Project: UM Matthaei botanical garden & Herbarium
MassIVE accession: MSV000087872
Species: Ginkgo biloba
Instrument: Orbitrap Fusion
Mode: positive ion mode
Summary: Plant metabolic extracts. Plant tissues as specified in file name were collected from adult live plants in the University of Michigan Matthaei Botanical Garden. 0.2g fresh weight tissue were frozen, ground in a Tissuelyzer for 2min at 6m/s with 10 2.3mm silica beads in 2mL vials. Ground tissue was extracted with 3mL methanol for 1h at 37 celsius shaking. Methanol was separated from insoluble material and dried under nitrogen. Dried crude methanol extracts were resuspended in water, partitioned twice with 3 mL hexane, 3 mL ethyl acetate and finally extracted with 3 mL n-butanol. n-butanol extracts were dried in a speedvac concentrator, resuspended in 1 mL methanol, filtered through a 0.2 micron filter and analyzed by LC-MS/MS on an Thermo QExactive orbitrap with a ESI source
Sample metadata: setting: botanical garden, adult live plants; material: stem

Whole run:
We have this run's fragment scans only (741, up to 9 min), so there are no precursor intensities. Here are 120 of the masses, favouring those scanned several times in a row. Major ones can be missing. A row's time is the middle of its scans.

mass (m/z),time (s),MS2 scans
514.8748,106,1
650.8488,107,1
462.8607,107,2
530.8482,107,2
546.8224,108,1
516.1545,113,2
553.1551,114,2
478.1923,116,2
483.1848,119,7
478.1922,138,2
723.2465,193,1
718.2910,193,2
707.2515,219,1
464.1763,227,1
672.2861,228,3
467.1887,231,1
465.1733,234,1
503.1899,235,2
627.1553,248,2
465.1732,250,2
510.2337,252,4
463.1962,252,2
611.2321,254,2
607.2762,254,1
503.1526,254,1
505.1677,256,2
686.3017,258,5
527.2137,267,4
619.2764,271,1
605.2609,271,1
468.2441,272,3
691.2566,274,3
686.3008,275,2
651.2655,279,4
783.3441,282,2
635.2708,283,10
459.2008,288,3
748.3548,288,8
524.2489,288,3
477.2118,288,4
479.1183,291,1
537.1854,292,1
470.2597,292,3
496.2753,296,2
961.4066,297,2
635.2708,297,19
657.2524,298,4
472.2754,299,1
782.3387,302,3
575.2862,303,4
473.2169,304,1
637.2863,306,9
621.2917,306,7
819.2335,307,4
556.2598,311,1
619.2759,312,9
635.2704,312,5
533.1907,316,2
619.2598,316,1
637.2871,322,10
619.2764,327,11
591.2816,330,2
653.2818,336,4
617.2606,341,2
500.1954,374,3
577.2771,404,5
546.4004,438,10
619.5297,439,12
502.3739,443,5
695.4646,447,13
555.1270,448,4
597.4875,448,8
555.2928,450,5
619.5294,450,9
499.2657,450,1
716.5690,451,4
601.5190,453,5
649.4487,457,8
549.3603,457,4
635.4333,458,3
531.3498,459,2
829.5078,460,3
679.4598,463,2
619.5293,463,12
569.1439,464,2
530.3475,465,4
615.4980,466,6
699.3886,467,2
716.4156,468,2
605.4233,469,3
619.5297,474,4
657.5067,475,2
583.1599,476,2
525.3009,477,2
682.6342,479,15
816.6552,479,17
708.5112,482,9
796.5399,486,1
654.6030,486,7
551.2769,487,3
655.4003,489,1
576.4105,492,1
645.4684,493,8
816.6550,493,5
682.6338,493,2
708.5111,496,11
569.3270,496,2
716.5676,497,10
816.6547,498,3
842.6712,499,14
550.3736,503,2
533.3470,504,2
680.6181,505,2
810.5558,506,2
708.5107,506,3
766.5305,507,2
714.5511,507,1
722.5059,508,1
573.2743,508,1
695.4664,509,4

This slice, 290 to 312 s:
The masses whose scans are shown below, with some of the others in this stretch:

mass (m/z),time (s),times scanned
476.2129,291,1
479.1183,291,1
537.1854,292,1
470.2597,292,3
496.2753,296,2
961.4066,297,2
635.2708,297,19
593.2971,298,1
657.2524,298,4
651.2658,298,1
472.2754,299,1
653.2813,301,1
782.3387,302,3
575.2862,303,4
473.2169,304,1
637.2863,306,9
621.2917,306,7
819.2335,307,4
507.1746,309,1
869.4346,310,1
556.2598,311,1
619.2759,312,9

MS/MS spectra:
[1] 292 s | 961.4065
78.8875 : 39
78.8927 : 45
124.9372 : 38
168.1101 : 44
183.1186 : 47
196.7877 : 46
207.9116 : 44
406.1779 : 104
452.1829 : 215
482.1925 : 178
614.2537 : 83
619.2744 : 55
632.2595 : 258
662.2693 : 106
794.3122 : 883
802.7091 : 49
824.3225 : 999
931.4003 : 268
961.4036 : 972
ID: Tentative composition C46H66NaO20+. Another ion of the same compound would help confirm this. Estimated probability 0.69.
Peak formulas, by exact mass: 961.4036 C46H66NaO20+ (precursor); 662.2693 C35H43NaO11+•; 632.2595 C34H41NaO10+•; 406.1779 C25H26O5+•

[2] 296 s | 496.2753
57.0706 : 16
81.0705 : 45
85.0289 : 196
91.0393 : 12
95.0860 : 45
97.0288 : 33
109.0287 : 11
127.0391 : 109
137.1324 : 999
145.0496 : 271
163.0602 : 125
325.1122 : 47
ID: [M+NH4]+ of C22H38O11; a weak lead is Jasminoside N, CC(C)=CCCC(C)=CCOC1OC(COC2OC(CO)C(O)C(O)C2O)C(O)C(O)C1O or something close to it. Estimated probability 0.50.
Peak formulas, by exact mass: 325.1122 C12H21O10+ (C10H21NO lost); 163.0602 C6H11O5+; 145.0496 C6H9O4+; 137.1324 C10H17+; 127.0391 C6H7O3+; 95.0860 C7H11+; 85.0289 C4H5O2+; 81.0705 C6H9+
Structure candidates for C22H38O11 [M+NH4]+, most likely first: Jasminoside N, CC(C)=CCCC(C)=CCOC1OC(COC2OC(CO)C(O)C(O)C2O)C(O)C(O)C1O: 0.12; C=CC(C)(CCC=C(C)C)OC1OC(CO)C(OC2OC(CO)C(O)C(O)C2O)C(O)C1O: 0.09; CC(C)=CCCC(C)=CCOC1OC(CO)C(OC2OC(CO)C(O)C(O)C2O)C(O)C1O: 0.06; C=CC(C)(CCC=C(C)C)OC1OC(COC2OC(CO)C(O)C(O)C2O)C(O)C(O)C1O (in silico): 0.03; none of these: 0.70

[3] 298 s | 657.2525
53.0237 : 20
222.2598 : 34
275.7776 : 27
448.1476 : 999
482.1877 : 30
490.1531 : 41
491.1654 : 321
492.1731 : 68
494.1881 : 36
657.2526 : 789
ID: Tentative composition C32H42NaO13+. A better scan would help confirm this. Estimated probability 0.78.
Peak formulas, by exact mass: 657.2526 C32H42NaO13+ (precursor); 448.1476 C24H25NaO7+•

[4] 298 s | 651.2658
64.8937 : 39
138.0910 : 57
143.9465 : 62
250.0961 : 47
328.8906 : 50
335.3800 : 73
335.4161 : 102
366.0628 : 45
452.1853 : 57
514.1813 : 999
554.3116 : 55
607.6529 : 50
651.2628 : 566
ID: Likely formula C33H38N4O10 ([M+H]+, ion C33H39N4O10+). A better scan would help confirm this. Estimated probability 0.88.
Peak formulas, by exact mass: 651.2628 C33H39N4O10+ (precursor); 514.1813 C25H28N3O9+ (C8H11NO lost); 452.1853 C29H26NO4+ (C4H13N3O6 lost); 366.0628 C19H12NO7+; 138.0910 C8H12NO+

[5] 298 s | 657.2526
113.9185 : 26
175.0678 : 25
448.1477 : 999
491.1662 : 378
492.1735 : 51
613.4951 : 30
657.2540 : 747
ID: Tentative composition C32H42NaO13+. A better scan would help confirm this. Estimated probability 0.78.
Peak formulas, by exact mass: 657.2540 C32H42NaO13+ (precursor); 491.1662 C26H28NaO8+ (C6H14O5 lost); 448.1477 C24H25NaO7+•

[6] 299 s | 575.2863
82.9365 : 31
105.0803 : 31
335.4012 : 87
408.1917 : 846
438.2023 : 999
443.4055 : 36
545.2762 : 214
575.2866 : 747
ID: Tentative composition C32H39N4O6+. Estimated probability 0.63.
Peak formulas, by exact mass: 575.2866 C32H39N4O6+ (precursor); 545.2762 C31H37N4O5+ (CH2O lost); 438.2023 C24H28N3O5+ (C8H11NO lost); 408.1917 C23H26N3O4+ (C9H13NO2 lost)

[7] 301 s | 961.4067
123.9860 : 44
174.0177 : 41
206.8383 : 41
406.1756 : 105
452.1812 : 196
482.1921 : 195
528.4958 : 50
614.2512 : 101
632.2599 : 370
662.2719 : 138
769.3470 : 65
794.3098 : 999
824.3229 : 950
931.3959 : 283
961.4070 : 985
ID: Tentative composition C46H66NaO20+. Another ion of the same compound would help confirm this. Estimated probability 0.69.
Peak formulas, by exact mass: 961.4070 C46H66NaO20+ (precursor); 931.3959 C45H64NaO19+ (CH2O lost); 662.2719 C35H43NaO11+•; 632.2599 C34H41NaO10+•; 406.1756 C23H27NaO5+•

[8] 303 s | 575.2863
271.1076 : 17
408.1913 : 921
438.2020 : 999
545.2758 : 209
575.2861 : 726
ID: Tentative composition C32H39N4O6+. Estimated probability 0.63.
Peak formulas, by exact mass: 575.2861 C32H39N4O6+ (precursor); 545.2758 C31H37N4O5+ (CH2O lost); 438.2020 C24H28N3O5+ (C8H11NO lost); 408.1913 C23H26N3O4+ (C9H13NO2 lost)

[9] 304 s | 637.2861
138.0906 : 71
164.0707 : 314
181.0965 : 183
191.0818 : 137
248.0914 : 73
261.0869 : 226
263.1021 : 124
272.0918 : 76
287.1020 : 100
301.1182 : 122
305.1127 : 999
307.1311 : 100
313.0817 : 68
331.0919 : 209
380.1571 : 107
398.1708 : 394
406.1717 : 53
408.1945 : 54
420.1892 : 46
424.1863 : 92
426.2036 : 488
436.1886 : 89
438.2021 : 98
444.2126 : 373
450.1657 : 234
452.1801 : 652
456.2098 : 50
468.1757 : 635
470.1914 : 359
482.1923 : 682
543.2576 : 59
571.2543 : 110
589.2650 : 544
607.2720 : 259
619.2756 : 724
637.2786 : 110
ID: Tentative composition C33H41N4O9+. A better scan would help confirm this. Estimated probability 0.57.
Peak formulas, by exact mass: 619.2756 C33H39N4O8+ (H2O lost); 589.2650 C32H37N4O7+ (CH4O2 lost); 571.2543 C32H35N4O6+; 543.2576 C30H39O9+ (C3H2N4 lost); 482.1923 C25H28N3O7+ (C8H13NO2 lost); 470.1914 C24H28N3O7+ (C9H13NO2 lost); 468.1757 C24H26N3O7+ (C9H15NO2 lost); 452.1801 C24H26N3O6+ (C9H15NO3 lost); 450.1657 C24H24N3O6+ (C9H17NO3 lost); 444.2126 C23H30N3O6+ (C10H11NO3 lost); 438.2021 C24H28N3O5+ (C9H13NO4 lost); 426.2036 C23H28N3O5+; 424.1863 C23H26N3O5+; 398.1708 C21H24N3O5+; 331.0919 C16H15N2O6+; 313.0817 C16H13N2O5+; 305.1127 C15H17N2O5+; 301.1182 C16H17N2O4+; 287.1020 C15H15N2O4+; 272.0918 C15H14NO4+; 263.1021 C13H15N2O4+; 261.0869 C13H13N2O4+; 248.0914 C13H14NO4+; 191.0818 C10H11N2O2+; 181.0965 C9H13N2O2+; 164.0707 C9H10NO2+; 138.0906 C8H12NO+

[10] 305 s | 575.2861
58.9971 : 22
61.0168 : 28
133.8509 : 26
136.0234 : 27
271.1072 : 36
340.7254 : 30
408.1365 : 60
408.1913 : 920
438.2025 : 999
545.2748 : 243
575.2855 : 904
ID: Tentative composition C32H39N4O6+. Estimated probability 0.63.
Peak formulas, by exact mass: 575.2855 C32H39N4O6+ (precursor); 545.2748 C31H37N4O5+ (CH2O lost); 438.2025 C24H28N3O5+ (C8H11NO lost); 408.1913 C23H26N3O4+ (C9H13NO2 lost)

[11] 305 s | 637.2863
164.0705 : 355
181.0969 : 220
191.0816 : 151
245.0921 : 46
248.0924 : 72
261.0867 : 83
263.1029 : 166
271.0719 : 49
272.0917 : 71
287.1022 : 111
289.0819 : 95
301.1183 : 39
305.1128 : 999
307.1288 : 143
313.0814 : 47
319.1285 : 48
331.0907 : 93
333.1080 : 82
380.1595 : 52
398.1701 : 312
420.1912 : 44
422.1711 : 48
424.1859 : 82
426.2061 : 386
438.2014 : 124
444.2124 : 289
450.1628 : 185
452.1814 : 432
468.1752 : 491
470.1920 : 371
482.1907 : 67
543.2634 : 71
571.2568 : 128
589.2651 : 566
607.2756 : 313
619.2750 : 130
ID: Likely formula C33H40N4O9 ([M+H]+, ion C33H41N4O9+). A better scan would help confirm this. Estimated probability 0.70.
Peak formulas, by exact mass: 619.2750 C33H39N4O8+ (H2O lost); 607.2756 C32H39N4O8+ (CH2O lost); 589.2651 C32H37N4O7+ (CH4O2 lost); 571.2568 C32H35N4O6+; 543.2634 C31H35N4O5+ (C2H6O4 lost); 482.1907 C25H28N3O7+ (C8H13NO2 lost); 470.1920 C24H28N3O7+ (C9H13NO2 lost); 468.1752 C24H26N3O7+ (C9H15NO2 lost); 452.1814 C24H26N3O6+ (C9H15NO3 lost); 450.1628 C21H26N2O9+•; 444.2124 C23H30N3O6+ (C10H11NO3 lost); 438.2014 C24H28N3O5+ (C9H13NO4 lost); 426.2061 C28H28NO3+; 424.1859 C23H26N3O5+; 422.1711 C23H24N3O5+; 420.1912 C24H26N3O4+; 398.1701 C21H24N3O5+; 380.1595 C21H22N3O4+; 333.1080 C16H17N2O6+; 319.1285 C16H19N2O5+; 313.0814 C16H13N2O5+; 307.1288 C15H19N2O5+; 305.1128 C15H17N2O5+; 289.0819 C14H13N2O5+; 287.1022 C15H15N2O4+; 272.0917 C15H14NO4+; 271.0719 C14H11N2O4+; 263.1029 C13H15N2O4+; 261.0867 C13H13N2O4+; 248.0924 C13H14NO4+; 245.0921 C13H13N2O3+; 191.0816 C10H11N2O2+; 181.0969 C9H13N2O2+; 164.0705 C9H10NO2+

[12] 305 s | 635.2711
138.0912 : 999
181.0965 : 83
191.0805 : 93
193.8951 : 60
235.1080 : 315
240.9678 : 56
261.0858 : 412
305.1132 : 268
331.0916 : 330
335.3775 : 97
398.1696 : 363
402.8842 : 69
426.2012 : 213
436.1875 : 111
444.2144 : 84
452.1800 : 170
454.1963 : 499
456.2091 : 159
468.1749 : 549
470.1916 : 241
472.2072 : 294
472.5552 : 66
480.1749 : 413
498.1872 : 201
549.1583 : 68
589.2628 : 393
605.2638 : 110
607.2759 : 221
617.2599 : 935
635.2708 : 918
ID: Likely formula C33H38N4O9 ([M+H]+, ion C33H39N4O9+). Estimated probability 0.73.
Peak formulas, by exact mass: 635.2708 C33H39N4O9+ (precursor); 617.2599 C33H37N4O8+ (H2O lost); 607.2759 C32H39N4O8+ (CO lost); 605.2638 C32H37N4O8+ (CH2O lost); 498.1872 C25H28N3O8+ (C8H11NO lost); 480.1749 C25H26N3O7+ (C8H13NO2 lost); 472.2072 C24H30N3O7+ (C9H9NO2 lost); 470.1916 C24H28N3O7+ (C9H11NO2 lost); 468.1749 C24H26N3O7+ (C9H13NO2 lost); 456.2091 C31H26N3O+; 454.1963 C24H28N3O6+ (C9H11NO3 lost); 444.2144 C23H30N3O6+ (C10H9NO3 lost); 436.1875 C24H26N3O5+ (C9H13NO4 lost); 426.2012 C23H28N3O5+; 398.1696 C21H24N3O5+; 331.0916 C16H15N2O6+; 305.1132 C15H17N2O5+; 261.0858 C10H15NO7+•; 235.1080 C12H15N2O3+; 181.0965 C9H13N2O2+; 138.0912 C8H12NO+

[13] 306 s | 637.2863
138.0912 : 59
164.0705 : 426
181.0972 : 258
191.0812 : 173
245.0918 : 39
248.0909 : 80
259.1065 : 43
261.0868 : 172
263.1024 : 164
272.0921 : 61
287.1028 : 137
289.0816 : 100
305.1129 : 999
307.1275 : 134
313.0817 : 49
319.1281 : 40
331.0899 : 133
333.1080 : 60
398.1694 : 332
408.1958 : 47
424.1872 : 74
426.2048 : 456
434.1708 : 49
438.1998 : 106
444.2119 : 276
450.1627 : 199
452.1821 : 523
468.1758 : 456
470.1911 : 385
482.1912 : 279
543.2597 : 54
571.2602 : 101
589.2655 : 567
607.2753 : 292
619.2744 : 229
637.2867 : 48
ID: Tentative composition C33H41N4O9+. A better scan would help confirm this. Estimated probability 0.75.
Peak formulas, by exact mass: 637.2867 C33H41N4O9+ (precursor); 619.2744 C33H39N4O8+ (H2O lost); 607.2753 C32H39N4O8+ (CH2O lost); 589.2655 C32H37N4O7+ (CH4O2 lost); 482.1912 C25H28N3O7+ (C8H13NO2 lost); 470.1911 C24H28N3O7+ (C9H13NO2 lost); 468.1758 C24H26N3O7+ (C9H15NO2 lost); 452.1821 C24H26N3O6+ (C9H15NO3 lost); 450.1627 C21H26N2O9+•; 444.2119 C23H30N3O6+ (C10H11NO3 lost); 438.1998 C21H30N2O8+•; 434.1708 C24H24N3O5+; 424.1872 C23H26N3O5+; 408.1958 C28H26NO2+; 333.1080 C16H17N2O6+; 313.0817 C16H13N2O5+; 307.1275 C15H19N2O5+; 305.1129 C15H17N2O5+; 289.0816 C14H13N2O5+; 287.1028 C15H15N2O4+; 272.0921 C15H14NO4+; 263.1024 C13H15N2O4+; 261.0868 C13H13N2O4+; 191.0812 C10H11N2O2+; 181.0972 C9H13N2O2+; 164.0705 C9H10NO2+; 138.0912 C8H12NO+

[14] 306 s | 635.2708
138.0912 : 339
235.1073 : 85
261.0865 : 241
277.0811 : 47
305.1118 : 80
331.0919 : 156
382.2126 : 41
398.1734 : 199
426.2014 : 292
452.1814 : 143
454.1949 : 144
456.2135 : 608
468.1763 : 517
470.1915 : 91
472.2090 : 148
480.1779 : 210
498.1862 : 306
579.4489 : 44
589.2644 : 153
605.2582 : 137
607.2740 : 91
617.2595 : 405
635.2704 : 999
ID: Likely formula C33H38N4O9 ([M+H]+, ion C33H39N4O9+). Estimated probability 0.73.
Peak formulas, by exact mass: 635.2704 C33H39N4O9+ (precursor); 617.2595 C33H37N4O8+ (H2O lost); 607.2740 C32H39N4O8+ (CO lost); 605.2582 C32H37N4O8+ (CH2O lost); 589.2644 C32H37N4O7+ (CH2O2 lost); 498.1862 C25H28N3O8+ (C8H11NO lost); 480.1779 C25H26N3O7+ (C8H13NO2 lost); 472.2090 C24H30N3O7+ (C9H9NO2 lost); 470.1915 C24H28N3O7+ (C9H11NO2 lost); 468.1763 C24H26N3O7+ (C9H13NO2 lost); 456.2135 C24H30N3O6+ (C9H9NO3 lost); 454.1949 C21H30N2O9+•; 452.1814 C24H26N3O6+ (C9H13NO3 lost); 426.2014 C23H28N3O5+; 382.2126 C22H28N3O3+; 331.0919 C16H15N2O6+; 305.1118 C12H19NO8+•; 277.0811 C13H13N2O5+; 261.0865 C13H13N2O4+; 235.1073 C12H15N2O3+; 138.0912 C8H12NO+

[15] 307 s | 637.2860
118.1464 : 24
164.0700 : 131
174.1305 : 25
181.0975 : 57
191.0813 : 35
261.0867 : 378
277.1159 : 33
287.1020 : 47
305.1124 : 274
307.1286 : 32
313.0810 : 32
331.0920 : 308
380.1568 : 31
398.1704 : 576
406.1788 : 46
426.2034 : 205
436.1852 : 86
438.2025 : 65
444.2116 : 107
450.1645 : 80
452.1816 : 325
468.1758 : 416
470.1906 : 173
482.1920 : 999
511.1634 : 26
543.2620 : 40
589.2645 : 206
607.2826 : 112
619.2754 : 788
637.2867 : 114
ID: Tentative composition C33H41N4O9+. Estimated probability 0.56.
Peak formulas, by exact mass: 637.2867 C33H41N4O9+ (precursor); 619.2754 C33H39N4O8+ (H2O lost); 589.2645 C32H37N4O7+ (CH4O2 lost); 482.1920 C25H28N3O7+ (C8H13NO2 lost); 470.1906 C24H28N3O7+ (C9H13NO2 lost); 468.1758 C24H26N3O7+ (C9H15NO2 lost); 452.1816 C24H26N3O6+ (C9H15NO3 lost); 450.1645 C24H24N3O6+ (C9H17NO3 lost); 444.2116 C23H30N3O6+ (C10H11NO3 lost); 438.2025 C24H28N3O5+ (C9H13NO4 lost); 426.2034 C23H28N3O5+; 398.1704 C21H24N3O5+; 331.0920 C16H15N2O6+; 305.1124 C15H17N2O5+; 287.1020 C15H15N2O4+; 261.0867 C13H13N2O4+; 181.0975 C9H13N2O2+; 164.0700 C9H10NO2+

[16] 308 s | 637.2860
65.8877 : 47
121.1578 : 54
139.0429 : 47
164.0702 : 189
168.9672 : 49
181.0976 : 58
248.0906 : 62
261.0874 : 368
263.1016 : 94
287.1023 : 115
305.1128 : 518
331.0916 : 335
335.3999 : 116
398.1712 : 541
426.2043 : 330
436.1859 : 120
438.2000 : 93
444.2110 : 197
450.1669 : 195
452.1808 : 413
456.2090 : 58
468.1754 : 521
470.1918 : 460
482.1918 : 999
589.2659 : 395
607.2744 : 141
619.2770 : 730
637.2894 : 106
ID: Tentative composition C33H41N4O9+. Estimated probability 0.56.
Peak formulas, by exact mass: 637.2894 C33H41N4O9+ (precursor); 619.2770 C33H39N4O8+ (H2O lost); 607.2744 C32H39N4O8+ (CH2O lost); 589.2659 C32H37N4O7+ (CH4O2 lost); 482.1918 C25H28N3O7+ (C8H13NO2 lost); 470.1918 C24H28N3O7+ (C9H13NO2 lost); 468.1754 C24H26N3O7+ (C9H15NO2 lost); 456.2090 C31H26N3O+; 452.1808 C24H26N3O6+ (C9H15NO3 lost); 450.1669 C24H24N3O6+ (C9H17NO3 lost); 436.1859 C24H26N3O5+; 398.1712 C21H24N3O5+; 331.0916 C16H15N2O6+; 305.1128 C15H17N2O5+; 287.1023 C15H15N2O4+; 263.1016 C13H15N2O4+; 261.0874 C13H13N2O4+; 181.0976 C9H13N2O2+; 164.0702 C9H10NO2+

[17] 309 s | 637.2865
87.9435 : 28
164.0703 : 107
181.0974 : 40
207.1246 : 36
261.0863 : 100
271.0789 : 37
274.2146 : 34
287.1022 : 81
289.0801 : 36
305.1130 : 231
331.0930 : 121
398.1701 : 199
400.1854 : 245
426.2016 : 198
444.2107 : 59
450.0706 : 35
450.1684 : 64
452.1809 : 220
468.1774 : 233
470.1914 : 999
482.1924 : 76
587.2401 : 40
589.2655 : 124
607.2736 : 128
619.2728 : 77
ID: Tentative composition C33H41N4O9+. A better scan would help confirm this. Estimated probability 0.68.
Peak formulas, by exact mass: 607.2736 C32H39N4O8+ (CH2O lost); 589.2655 C32H37N4O7+ (CH4O2 lost); 482.1924 C25H28N3O7+ (C8H13NO2 lost); 470.1914 C24H28N3O7+ (C9H13NO2 lost); 468.1774 C24H26N3O7+ (C9H15NO2 lost); 452.1809 C24H26N3O6+ (C9H15NO3 lost); 426.2016 C23H28N3O5+; 400.1854 C21H26N3O5+; 398.1701 C21H24N3O5+; 331.0930 C16H15N2O6+; 305.1130 C15H17N2O5+; 287.1022 C15H15N2O4+; 261.0863 C13H13N2O4+; 181.0974 C9H13N2O2+; 164.0703 C9H10NO2+

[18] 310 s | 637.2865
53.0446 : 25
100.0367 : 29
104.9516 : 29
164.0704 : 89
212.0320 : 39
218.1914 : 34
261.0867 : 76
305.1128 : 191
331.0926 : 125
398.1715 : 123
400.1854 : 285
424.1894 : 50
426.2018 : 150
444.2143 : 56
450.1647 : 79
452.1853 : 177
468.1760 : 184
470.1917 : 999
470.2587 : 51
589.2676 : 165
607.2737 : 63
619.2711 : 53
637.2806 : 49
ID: Likely formula C33H40N4O9 ([M+H]+, ion C33H41N4O9+). A better scan would help confirm this. Estimated probability 0.71.
Peak formulas, by exact mass: 637.2806 C33H41N4O9+ (precursor); 607.2737 C32H39N4O8+ (CH2O lost); 589.2676 C32H37N4O7+ (CH4O2 lost); 470.1917 C24H28N3O7+ (C9H13NO2 lost); 468.1760 C24H26N3O7+ (C9H15NO2 lost); 452.1853 C26H28O7+•; 450.1647 C24H24N3O6+ (C9H17NO3 lost); 444.2143 C23H30N3O6+ (C10H11NO3 lost); 426.2018 C23H28N3O5+; 400.1854 C21H26N3O5+; 398.1715 C21H24N3O5+; 331.0926 C16H15N2O6+; 305.1128 C15H17N2O5+; 261.0867 C13H13N2O4+; 164.0704 C9H10NO2+

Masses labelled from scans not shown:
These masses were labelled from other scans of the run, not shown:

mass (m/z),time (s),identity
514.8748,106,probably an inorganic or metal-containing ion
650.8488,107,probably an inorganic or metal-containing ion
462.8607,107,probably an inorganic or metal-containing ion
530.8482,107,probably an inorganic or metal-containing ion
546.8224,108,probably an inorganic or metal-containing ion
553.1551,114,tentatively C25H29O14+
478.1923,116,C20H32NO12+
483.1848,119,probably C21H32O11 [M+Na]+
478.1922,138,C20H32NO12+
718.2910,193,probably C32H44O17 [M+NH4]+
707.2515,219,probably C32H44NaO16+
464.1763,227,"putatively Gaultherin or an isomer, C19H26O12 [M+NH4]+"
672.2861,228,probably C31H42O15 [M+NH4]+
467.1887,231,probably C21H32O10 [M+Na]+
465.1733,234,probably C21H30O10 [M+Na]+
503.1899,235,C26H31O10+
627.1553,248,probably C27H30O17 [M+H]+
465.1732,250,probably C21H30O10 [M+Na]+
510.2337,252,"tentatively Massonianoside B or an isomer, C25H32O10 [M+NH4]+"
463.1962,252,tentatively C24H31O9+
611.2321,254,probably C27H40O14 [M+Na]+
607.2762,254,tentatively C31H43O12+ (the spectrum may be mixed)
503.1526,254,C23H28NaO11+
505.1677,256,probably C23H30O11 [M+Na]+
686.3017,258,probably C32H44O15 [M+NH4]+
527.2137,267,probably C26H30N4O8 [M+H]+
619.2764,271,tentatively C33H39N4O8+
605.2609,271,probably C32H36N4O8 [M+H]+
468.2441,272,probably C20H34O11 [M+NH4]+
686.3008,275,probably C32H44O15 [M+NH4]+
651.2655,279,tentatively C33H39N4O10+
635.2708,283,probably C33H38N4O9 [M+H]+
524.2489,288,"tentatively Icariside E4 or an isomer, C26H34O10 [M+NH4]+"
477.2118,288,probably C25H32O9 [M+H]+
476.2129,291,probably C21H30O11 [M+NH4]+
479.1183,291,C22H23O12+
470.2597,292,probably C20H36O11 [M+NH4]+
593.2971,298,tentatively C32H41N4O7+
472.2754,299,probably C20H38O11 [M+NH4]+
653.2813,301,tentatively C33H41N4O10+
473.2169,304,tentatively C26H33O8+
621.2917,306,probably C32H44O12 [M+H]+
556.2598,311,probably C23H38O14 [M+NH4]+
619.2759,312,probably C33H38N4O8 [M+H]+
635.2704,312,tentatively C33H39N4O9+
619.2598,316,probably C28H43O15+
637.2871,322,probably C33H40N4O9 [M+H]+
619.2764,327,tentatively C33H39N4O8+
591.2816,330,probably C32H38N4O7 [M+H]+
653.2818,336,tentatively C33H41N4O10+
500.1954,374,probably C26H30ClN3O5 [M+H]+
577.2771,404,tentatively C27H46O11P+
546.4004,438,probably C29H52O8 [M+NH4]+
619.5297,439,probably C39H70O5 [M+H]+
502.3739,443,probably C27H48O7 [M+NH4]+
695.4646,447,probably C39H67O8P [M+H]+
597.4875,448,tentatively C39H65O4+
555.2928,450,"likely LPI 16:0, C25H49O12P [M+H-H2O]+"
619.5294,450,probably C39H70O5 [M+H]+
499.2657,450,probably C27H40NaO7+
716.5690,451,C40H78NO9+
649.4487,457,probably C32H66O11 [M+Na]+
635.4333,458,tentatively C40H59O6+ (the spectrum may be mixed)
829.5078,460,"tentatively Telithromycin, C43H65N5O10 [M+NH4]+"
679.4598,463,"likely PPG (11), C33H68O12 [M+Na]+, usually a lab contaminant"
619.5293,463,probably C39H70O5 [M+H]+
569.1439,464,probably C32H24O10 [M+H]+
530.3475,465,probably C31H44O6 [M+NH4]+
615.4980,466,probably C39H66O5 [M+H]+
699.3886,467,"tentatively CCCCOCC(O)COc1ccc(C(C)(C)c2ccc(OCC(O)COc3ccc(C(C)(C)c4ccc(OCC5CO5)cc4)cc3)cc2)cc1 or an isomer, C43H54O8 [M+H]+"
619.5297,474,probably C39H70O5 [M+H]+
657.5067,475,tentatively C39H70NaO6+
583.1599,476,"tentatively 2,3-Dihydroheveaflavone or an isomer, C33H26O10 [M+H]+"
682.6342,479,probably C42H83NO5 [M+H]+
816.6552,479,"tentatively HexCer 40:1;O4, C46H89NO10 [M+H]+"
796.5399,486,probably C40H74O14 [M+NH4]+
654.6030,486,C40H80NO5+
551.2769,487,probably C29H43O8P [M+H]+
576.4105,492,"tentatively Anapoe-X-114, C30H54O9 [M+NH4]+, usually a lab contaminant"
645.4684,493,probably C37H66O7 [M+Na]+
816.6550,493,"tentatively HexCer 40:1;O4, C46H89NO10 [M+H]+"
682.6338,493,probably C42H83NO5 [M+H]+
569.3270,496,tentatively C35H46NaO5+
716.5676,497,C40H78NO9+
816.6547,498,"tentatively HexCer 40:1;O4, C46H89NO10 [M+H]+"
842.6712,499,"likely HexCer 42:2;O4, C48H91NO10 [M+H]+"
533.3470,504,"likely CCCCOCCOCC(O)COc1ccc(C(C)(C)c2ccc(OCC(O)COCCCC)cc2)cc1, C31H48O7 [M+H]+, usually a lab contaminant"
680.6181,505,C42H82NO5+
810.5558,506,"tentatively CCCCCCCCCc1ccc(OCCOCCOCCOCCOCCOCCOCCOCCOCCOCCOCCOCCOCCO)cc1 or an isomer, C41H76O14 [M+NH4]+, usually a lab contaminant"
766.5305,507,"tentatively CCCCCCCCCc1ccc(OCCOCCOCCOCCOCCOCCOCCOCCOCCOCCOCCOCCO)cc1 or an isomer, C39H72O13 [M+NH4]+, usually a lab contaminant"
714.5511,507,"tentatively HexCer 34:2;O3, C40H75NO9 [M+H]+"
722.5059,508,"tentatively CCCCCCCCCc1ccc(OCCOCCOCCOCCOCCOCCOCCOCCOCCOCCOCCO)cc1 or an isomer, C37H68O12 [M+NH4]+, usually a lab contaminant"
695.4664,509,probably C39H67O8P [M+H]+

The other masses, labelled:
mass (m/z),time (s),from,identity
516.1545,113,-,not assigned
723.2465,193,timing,probably [M+Na]+ of the molecule that gives 718.2910 (C32H44O17)
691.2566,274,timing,probably [M+Na]+ of the molecule that gives 686.3008 (C32H44O15)
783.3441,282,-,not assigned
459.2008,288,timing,probably [M+H-H2O]+ of the molecule that gives 477.2118 (C25H32O9)
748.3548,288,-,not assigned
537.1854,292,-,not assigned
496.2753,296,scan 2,"tentatively Jasminoside N or an isomer, C22H38O11 [M+NH4]+"
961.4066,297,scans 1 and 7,tentatively C46H66NaO20+
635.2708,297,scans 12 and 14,probably C33H38N4O9 [M+H]+
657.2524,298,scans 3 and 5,tentatively C32H42NaO13+
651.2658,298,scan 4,probably C33H38N4O10 [M+H]+
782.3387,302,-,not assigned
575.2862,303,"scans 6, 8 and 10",tentatively C32H39N4O6+
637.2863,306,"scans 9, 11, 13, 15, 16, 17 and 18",probably C33H40N4O9 [M+H]+
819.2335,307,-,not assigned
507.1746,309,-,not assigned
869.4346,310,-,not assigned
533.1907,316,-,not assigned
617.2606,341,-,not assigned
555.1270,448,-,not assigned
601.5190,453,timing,probably [M+H-H2O]+ of the molecule that gives 619.5294 (C39H70O5)
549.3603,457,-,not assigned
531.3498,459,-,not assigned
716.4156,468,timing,probably [M+NH4]+ of the molecule that gives 699.3886 (C43H54O8)
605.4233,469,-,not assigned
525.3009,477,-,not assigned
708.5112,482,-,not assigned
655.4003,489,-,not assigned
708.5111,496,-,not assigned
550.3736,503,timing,"probably [M+NH4]+ of the molecule that gives 533.3470 (C31H48O7), usually a lab contaminant"
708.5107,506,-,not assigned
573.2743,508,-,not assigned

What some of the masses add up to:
- At 193 s, 2 masses probably come from one molecule, C32H44O17: 718.2910 [M+NH4]+ and 723.2465 [M+Na]+.
- At 275 s, 2 masses probably come from one molecule, C32H44O15: 686.3008 [M+NH4]+ and 691.2566 [M+Na]+.
- At 288 s, 2 masses probably come from one molecule, C25H32O9: 477.2118 [M+H]+ and 459.2008 [M+H-H2O]+.
- At 450 s, 2 masses probably come from one molecule, C39H70O5: 619.5294 [M+H]+ and 601.5190 [M+H-H2O]+.
- At 467 s, 2 masses probably come from one molecule, tentatively CCCCOCC(O)COc1ccc(C(C)(C)c2ccc(OCC(O)COc3ccc(C(C)(C)c4ccc(OCC5CO5)cc4)cc3)cc2)cc1 or an isomer (C43H54O8): 699.3886 [M+H]+ and 716.4156 [M+NH4]+.
- At 504 s, 2 masses probably come from one molecule, likely CCCCOCCOCC(O)COc1ccc(C(C)(C)c2ccc(OCC(O)COCCCC)cc2)cc1 (C31H48O7), usually a lab contaminant: 533.3470 [M+H]+ and 550.3736 [M+NH4]+.